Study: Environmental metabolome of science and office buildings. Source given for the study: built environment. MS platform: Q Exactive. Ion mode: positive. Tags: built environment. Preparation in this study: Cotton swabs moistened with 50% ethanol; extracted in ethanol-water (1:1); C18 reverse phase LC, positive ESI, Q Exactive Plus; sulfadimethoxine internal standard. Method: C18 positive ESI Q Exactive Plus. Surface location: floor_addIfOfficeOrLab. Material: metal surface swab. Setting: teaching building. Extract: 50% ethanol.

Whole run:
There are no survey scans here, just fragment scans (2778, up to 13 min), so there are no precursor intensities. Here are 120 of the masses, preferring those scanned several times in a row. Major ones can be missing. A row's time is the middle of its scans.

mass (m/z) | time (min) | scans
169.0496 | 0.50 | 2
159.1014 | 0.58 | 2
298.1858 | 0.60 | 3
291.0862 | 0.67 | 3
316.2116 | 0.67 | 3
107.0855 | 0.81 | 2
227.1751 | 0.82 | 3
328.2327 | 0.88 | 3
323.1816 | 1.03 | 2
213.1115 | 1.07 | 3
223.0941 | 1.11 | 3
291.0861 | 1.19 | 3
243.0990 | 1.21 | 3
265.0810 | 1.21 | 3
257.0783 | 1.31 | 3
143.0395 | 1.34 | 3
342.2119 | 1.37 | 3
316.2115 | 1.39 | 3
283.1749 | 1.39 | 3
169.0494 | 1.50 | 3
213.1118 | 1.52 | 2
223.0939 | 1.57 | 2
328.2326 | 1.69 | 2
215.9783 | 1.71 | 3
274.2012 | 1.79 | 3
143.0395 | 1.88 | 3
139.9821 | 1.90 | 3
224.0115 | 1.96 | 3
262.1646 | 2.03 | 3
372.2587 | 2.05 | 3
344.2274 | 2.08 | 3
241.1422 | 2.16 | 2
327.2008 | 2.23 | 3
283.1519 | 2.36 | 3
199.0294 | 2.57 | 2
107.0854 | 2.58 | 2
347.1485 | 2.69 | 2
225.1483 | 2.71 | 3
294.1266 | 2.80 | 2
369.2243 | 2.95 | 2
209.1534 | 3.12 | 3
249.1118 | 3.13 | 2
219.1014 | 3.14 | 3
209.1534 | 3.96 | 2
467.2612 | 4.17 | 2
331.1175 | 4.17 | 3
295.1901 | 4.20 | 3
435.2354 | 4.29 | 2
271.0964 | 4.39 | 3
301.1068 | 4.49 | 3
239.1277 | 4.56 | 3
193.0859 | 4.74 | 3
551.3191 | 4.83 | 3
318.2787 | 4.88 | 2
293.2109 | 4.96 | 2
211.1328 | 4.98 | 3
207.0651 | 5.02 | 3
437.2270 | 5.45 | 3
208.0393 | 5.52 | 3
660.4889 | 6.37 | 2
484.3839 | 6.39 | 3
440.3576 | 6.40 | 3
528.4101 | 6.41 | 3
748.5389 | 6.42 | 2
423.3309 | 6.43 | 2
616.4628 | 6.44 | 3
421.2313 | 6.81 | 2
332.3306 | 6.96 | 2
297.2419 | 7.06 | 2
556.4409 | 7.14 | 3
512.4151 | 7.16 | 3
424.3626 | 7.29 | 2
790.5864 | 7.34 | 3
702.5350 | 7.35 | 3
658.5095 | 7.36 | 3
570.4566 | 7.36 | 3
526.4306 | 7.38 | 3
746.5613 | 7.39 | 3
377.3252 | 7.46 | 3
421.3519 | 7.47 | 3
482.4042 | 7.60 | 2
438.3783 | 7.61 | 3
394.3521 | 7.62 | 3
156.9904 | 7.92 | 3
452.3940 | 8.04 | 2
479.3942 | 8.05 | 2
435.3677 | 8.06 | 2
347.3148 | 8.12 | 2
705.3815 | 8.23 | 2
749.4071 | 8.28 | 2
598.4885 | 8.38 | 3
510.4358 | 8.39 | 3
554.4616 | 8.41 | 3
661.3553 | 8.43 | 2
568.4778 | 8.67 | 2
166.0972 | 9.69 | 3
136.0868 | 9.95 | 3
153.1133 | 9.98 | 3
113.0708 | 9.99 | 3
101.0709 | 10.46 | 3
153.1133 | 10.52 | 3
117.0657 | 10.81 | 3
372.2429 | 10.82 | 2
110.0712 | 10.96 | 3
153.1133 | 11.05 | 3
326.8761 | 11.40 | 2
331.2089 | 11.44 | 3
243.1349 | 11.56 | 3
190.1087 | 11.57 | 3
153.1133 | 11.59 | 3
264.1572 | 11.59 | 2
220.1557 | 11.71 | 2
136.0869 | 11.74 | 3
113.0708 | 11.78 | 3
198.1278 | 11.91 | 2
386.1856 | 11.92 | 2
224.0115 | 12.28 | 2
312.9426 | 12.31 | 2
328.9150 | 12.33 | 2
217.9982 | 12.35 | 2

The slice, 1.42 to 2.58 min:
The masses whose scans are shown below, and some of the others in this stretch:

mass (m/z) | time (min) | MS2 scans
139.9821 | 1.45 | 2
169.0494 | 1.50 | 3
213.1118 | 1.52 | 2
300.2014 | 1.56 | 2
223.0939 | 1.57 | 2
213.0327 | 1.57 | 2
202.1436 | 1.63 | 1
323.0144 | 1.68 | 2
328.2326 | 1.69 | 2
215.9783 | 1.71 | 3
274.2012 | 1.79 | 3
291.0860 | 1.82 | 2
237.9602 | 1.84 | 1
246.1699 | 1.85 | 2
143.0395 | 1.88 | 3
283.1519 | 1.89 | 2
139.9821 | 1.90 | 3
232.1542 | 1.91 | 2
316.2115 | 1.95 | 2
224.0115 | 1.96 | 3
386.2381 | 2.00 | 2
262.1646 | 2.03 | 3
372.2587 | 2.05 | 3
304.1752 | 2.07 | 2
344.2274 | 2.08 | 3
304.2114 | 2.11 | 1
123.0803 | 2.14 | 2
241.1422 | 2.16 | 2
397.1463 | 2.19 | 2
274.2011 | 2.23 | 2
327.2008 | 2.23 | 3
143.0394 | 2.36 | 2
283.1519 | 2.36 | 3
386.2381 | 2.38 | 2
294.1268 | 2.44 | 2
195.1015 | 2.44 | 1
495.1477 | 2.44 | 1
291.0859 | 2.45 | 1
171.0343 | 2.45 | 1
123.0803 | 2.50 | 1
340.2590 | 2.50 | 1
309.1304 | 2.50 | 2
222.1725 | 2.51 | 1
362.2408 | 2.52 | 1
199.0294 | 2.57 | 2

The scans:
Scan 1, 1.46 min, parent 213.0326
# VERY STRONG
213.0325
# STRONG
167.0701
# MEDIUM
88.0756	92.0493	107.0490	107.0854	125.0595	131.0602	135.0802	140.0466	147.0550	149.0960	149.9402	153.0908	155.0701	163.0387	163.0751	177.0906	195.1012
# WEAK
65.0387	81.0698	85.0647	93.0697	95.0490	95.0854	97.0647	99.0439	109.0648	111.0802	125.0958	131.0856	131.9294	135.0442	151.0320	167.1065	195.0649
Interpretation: Best ion formula, uncertain: C8H9N2O3S+.

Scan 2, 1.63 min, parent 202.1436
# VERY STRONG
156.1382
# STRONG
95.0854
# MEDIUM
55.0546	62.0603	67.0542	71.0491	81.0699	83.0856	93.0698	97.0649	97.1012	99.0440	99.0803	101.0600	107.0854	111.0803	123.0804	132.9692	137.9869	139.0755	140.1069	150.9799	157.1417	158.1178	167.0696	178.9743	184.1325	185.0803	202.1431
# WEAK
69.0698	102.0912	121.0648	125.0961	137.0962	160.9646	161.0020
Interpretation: The ion is C10H20NO3+. Confidence 1.00.
Fragment ions: 55.0546 C4H7+ loss of C6H13NO3 | 62.0603 C2H8NO+ loss of C8H12O2 | 67.0542 C5H7+ loss of C5H13NO3 | 71.0491 C4H7O+ loss of C6H13NO2 | 81.0699 C6H9+ loss of C4H11NO3 | 83.0856 C6H11+ loss of C4H9NO3 | 93.0698 C7H9+ | 95.0854 C7H11+ loss of C3H9NO3 | 97.0649 C6H9O+ loss of C4H11NO2 | 97.1012 C7H13+ loss of C3H7NO3 | 99.0440 C5H7O2+ loss of C5H13NO | 99.0803 C6H11O+ loss of C4H9NO2 | 101.0600 C5H9O2+ loss of C5H11NO | 107.0854 C8H11+ | 111.0803 C7H11O+ loss of C3H9NO2 | 123.0804 C8H11O+ | 139.0755 C8H11O2+ | 140.1069 C8H14NO+ loss of C2H6O2 | 156.1382 C9H18NO+ loss of CH2O2 | 158.1178 C8H16NO2+ loss of C2H4O | 184.1325 C10H18NO2+ loss of H2O | 202.1431 precursor

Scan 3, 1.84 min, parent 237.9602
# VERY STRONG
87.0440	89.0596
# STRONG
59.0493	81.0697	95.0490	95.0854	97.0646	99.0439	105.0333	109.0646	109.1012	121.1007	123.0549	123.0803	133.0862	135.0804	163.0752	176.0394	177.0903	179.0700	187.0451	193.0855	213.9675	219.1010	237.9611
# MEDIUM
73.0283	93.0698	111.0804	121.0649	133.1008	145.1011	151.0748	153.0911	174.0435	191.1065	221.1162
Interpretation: The ion is C7H5NNaO3S2+. Another ion of the same compound would help confirm this. Much of the strong signal is not assigned to this ion.

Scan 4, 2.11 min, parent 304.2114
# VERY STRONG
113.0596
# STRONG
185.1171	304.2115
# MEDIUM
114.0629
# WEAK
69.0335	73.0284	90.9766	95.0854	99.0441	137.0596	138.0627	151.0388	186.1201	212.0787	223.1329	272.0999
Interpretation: Likely formula C15H26O5 ([M+NH4]+, ion C15H30NO5+). Confidence 0.72.
Fragment ions: 113.0596 C6H9O2+ loss of C9H21NO3 | 185.1171 C10H17O3+ loss of C5H13NO2 | 304.2115 precursor

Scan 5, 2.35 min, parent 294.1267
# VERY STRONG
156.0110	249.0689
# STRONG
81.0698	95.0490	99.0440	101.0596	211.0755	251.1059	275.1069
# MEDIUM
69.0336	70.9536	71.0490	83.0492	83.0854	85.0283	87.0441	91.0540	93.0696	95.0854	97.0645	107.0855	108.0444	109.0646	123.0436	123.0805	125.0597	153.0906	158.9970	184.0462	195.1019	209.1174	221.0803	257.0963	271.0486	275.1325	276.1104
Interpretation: Losses from the precursor: C2H7N to 249.0689. Low-mass fragments fit 125.0597 C7H9O2+, 123.0805 C8H11O+, 123.0436 C7H7O2+, 109.0646 C7H9O+, 108.0444 C6H6NO+, 107.0855 C8H11+, 101.0596 C5H9O2+, 99.0440 C5H7O2+, 97.0645 C6H9O+, 95.0854 C7H11+, 95.0490 C6H7O+, 93.0696 C7H9+, 91.0540 C7H7+, 87.0441 C4H7O2+, 85.0283 C4H5O2+, 83.0854 C6H11+, 83.0492 C5H7O+, 81.0698 C6H9+, 71.0490 C4H7O+, 69.0336 C4H5O+.

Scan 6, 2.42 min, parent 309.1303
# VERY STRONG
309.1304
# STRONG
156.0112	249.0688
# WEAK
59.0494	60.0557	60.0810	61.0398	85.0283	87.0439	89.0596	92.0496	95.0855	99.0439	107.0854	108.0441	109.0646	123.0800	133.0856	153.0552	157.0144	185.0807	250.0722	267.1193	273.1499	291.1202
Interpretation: Best ion formula, uncertain: C14H22NaO6+. A better scan would help confirm this.

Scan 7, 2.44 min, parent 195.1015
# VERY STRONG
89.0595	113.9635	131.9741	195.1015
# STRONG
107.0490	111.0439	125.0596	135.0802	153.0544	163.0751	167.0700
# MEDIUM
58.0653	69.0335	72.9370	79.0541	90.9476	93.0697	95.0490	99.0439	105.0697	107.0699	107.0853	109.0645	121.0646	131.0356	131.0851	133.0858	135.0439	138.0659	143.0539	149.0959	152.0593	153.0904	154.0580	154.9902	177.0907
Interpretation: Likely formula C11H14O3 ([M+H]+, ion C11H15O3+). Confidence 0.86.
Fragment ions: 69.0335 C4H5O+ loss of C7H10O2 | 79.0541 C6H7+ loss of C5H8O3 | 93.0697 C7H9+ loss of C4H6O3 | 95.0490 C6H7O+ loss of C5H8O2 | 99.0439 C5H7O2+ loss of C6H8O | 105.0697 C8H9+ loss of C3H6O3 | 107.0490 C7H7O+ loss of C4H8O2 | 107.0699 C4H11O3+ loss of C7H4 | 107.0853 C8H11+ loss of C3H4O3 | 109.0645 C7H9O+ loss of C4H6O2 | 111.0439 C6H7O2+ loss of C5H8O | 121.0646 C8H9O+ loss of C3H6O2 | 125.0596 C7H9O2+ loss of C4H6O | 131.0851 C10H11+ loss of CH2O2 + H2O | 135.0439 C8H7O2+ loss of C3H8O | 135.0802 C9H11O+ loss of C2H4O2 | 149.0959 C10H13O+ loss of CH2O2 | 153.0544 C8H9O3+ loss of C3H6 | 153.0904 C9H13O2+ loss of C2H2O | 163.0751 C10H11O2+ loss of CH4O | 167.0700 C9H11O3+ loss of C2H4 | 177.0907 C11H13O2+ loss of H2O | 195.1015 precursor

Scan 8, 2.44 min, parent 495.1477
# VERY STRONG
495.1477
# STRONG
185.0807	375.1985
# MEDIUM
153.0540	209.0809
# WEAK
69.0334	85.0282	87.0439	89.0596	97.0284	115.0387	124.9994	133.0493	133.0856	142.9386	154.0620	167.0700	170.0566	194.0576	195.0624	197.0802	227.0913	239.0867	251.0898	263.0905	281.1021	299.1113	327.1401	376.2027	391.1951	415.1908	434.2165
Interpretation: Low-mass fragments fit 133.0493 C5H9O4+, 115.0387 C5H7O3+, 97.0284 C5H5O2+, 89.0596 C4H9O2+, 87.0439 C4H7O2+.

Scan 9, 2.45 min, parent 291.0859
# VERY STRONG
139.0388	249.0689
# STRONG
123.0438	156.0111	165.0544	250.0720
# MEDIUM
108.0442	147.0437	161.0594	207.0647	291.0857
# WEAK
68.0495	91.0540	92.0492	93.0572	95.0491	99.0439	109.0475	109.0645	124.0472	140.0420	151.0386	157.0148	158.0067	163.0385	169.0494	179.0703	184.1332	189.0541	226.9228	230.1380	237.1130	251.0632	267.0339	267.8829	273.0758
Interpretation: [M+H]+ of C15H14O6, probably epicatechin, Oc1cc(O)c2c(c1)OC(c1ccc(O)c(O)c1)C(O)C2. Confidence 0.78. Likely class: Flavonoids.
Possible structures for C15H14O6 [M+H]+ (probability): epicatechin, Oc1cc(O)c2c(c1)OC(c1ccc(O)c(O)c1)C(O)C2 (78%) | something else (22%)
Fragment ions: 123.0438 C7H7O2+ loss of C8H8O4 | 139.0388 C7H7O3+ loss of C8H8O3 | 147.0437 C9H7O2+ loss of C6H8O4 | 161.0594 C10H9O2+ loss of C5H6O4 | 165.0544 C9H9O3+ loss of C6H6O3 | 207.0647 C11H11O4+ loss of C4H4O2 | 291.0857 precursor

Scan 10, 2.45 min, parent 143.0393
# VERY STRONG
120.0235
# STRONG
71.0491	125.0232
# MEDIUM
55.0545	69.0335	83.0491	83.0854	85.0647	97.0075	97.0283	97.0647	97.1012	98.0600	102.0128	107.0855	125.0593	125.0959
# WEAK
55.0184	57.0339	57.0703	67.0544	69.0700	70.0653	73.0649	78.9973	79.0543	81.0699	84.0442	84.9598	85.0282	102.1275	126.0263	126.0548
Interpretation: Low-mass fragments fit 98.0600 C5H8NO+, 97.0647 C6H9O+, 83.0491 C5H7O+, 71.0491 C4H7O+, 69.0335 C4H5O+, 55.0545 C4H7+.

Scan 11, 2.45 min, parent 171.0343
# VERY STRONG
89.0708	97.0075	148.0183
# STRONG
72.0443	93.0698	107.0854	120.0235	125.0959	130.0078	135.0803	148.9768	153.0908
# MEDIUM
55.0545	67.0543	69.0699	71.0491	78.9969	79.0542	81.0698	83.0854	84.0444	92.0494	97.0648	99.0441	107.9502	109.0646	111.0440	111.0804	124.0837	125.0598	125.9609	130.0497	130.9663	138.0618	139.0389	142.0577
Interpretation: Low-mass fragments fit 125.0598 C7H9O2+, 111.0440 C6H7O2+, 93.0698 C7H9+.

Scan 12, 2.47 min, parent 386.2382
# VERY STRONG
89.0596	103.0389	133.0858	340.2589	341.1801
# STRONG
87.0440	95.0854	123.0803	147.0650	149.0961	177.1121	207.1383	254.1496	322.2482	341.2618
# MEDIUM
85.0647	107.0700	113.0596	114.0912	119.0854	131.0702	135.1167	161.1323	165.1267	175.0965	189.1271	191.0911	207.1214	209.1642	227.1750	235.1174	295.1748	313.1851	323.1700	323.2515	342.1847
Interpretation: Best ion formula, uncertain: C16H36NO9+. Confidence 0.59.
Fragment ions: 85.0647 C5H9O+ | 87.0440 C4H7O2+ | 89.0596 C4H9O2+ | 95.0854 C7H11+ | 103.0389 C4H7O3+ | 107.0700 C4H11O3+ | 113.0596 C6H9O2+ | 119.0854 C9H11+ | 123.0803 C8H11O+ | 131.0702 C6H11O3+ | 133.0858 C6H13O3+ | 135.1167 C10H15+ | 147.0650 C6H11O4+ | 149.0961 C10H13O+ | 161.1323 C12H17+ | 165.1267 C11H17O+ | 175.0965 C8H15O4+ | 177.1121 C8H17O4+ | 189.1271 C13H17O+ | 191.0911 C8H15O5+ | 207.1383 C13H19O2+ | 295.1748 C13H27O7+ loss of C3H9NO2 | 313.1851 C13H29O8+ loss of C3H7NO | 323.1700 C14H27O8+ | 341.1801 C14H29O9+ loss of C2H7N

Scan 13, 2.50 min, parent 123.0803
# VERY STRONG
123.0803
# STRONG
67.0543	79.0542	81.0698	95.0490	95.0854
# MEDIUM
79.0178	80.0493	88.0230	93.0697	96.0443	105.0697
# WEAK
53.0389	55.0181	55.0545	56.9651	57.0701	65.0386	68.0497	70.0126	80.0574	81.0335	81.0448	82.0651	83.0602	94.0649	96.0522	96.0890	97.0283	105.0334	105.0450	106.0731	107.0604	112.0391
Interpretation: Likely formula C8H10O ([M+H]+, ion C8H11O+). Confidence 0.85.
Fragment ions: 53.0389 C4H5+ loss of C4H6O | 55.0181 C3H3O+ loss of C5H8 | 55.0545 C4H7+ loss of C4H4O | 67.0543 C5H7+ loss of C3H4O | 79.0178 C5H3O+ loss of C3H8 | 79.0542 C6H7+ loss of C2H4O | 81.0335 C5H5O+ loss of C3H6 | 81.0698 C6H9+ loss of C2H2O | 93.0697 C7H9+ loss of CH2O | 95.0490 C6H7O+ loss of C2H4 | 95.0854 C7H11+ loss of CO | 105.0697 C8H9+ loss of H2O | 123.0803 precursor

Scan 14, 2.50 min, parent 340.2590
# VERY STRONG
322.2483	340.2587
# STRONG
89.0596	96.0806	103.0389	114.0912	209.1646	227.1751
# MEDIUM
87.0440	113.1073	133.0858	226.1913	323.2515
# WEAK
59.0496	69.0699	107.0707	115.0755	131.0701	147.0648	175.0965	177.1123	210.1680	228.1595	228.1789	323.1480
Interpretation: Likely formula C18H33N3O3 ([M+H]+, ion C18H34N3O3+). Confidence 0.90.
Possible structures (probability): O=C1CCCCCNC(=O)CCCCCNC(=O)CCCCCN1 as [M+H]+ (47%) | 6-[6-(6-aminohexanoylamino)hexanoylamino]hexanoic acid, NCCCCCC(=O)NCCCCCC(=O)NCCCCCC(=O)O as [M+H-H2O]+ (9%) | something else (44%)
Fragment ions: 87.0440 C4H7O2+ | 96.0806 C6H10N+ | 103.0389 C4H7O3+ | 113.1073 C6H13N2+ | 114.0912 C6H12NO+ | 209.1646 C12H21N2O+ loss of C6H13NO2 | 226.1913 C12H24N3O+ loss of C6H10O2 | 227.1751 C12H23N2O2+ loss of C6H11NO | 322.2483 C18H32N3O2+ loss of H2O | 340.2587 precursor

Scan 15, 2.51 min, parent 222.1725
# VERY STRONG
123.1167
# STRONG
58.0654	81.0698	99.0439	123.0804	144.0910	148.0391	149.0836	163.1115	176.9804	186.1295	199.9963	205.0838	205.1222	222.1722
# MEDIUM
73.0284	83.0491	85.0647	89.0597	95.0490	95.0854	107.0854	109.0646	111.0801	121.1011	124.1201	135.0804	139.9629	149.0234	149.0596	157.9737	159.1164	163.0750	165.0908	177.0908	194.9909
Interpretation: Low-mass fragments fit 163.1115 C11H15O+, 58.0654 C3H8N+.

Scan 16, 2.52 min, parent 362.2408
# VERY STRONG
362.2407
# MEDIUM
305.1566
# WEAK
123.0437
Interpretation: Appears at about the same time as scan 14, and together they fit one molecule, C18H33N3O3, as [M+H]+ there and [M+Na]+ here. That would make the ion C18H33N3NaO3+.

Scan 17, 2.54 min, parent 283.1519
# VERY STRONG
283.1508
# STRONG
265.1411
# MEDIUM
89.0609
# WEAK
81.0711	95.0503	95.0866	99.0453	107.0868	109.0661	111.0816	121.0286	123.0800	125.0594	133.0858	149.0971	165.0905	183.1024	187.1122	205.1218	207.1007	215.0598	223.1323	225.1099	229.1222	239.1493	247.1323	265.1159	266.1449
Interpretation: Likely formula C13H24O5 ([M+Na]+, ion C13H24NaO5+). Confidence 0.77.
Fragment ions: 125.0594 C7H9O2+ | 133.0858 C6H13O3+ loss of C7H11NaO2 | 205.1218 C13H17O2+ | 223.1323 C13H19O3+ | 225.1099 C10H18NaO4+ loss of C3H6O | 265.1411 C13H22NaO4+ loss of H2O | 283.1508 precursor

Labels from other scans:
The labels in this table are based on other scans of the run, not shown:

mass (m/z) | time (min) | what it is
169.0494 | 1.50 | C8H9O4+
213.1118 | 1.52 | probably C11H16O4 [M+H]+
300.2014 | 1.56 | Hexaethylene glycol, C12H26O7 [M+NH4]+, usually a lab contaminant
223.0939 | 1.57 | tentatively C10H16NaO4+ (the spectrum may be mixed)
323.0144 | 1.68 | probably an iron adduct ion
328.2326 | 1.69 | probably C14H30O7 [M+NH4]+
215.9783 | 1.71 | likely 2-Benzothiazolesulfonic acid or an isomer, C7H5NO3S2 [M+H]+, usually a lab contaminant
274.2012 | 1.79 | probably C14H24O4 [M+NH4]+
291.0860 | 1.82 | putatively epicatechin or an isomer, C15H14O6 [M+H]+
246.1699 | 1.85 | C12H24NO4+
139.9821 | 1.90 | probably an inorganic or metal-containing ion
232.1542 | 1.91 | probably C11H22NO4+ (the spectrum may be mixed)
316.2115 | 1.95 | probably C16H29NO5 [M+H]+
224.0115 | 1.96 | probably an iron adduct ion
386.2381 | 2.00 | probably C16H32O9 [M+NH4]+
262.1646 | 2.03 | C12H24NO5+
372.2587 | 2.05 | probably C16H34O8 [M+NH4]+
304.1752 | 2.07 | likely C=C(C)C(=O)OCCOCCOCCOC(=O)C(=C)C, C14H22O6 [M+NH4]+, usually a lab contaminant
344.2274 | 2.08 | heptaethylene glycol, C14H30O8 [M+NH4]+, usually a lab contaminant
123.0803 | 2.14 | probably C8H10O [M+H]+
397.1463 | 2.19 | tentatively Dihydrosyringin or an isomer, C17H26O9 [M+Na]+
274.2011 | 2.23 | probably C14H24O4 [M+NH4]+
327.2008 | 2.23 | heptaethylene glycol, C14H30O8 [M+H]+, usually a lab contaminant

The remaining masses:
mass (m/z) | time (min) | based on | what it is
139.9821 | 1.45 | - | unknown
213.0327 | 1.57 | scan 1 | tentatively C8H9N2O3S+
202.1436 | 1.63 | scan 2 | C10H20NO3+
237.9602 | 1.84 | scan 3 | probably C7H5NNaO3S2+ (the spectrum may be mixed)
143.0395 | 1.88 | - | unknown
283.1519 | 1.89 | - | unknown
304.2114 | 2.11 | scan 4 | probably C15H26O5 [M+NH4]+
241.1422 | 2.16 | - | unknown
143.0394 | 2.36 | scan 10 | unknown
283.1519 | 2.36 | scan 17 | probably C13H24O5 [M+Na]+
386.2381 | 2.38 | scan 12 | tentatively C16H36NO9+
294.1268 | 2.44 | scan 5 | unknown
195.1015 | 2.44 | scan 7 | probably C11H14O3 [M+H]+
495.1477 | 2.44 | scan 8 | unknown
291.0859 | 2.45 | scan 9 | likely epicatechin, C15H14O6 [M+H]+
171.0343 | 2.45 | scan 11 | unknown
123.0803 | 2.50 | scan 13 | probably C8H10O [M+H]+
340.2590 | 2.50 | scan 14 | probably C18H33N3O3 [M+H]+
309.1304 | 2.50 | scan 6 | tentatively C14H22NaO6+
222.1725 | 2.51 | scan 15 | unknown
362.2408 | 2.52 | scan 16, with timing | probably [M+Na]+ of the molecule that gives 340.2590 (C18H33N3O3)
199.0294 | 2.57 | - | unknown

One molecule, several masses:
- At 2.50 min, 2 masses probably come from one molecule, C18H33N3O3: 340.2590 [M+H]+ and 362.2408 [M+Na]+.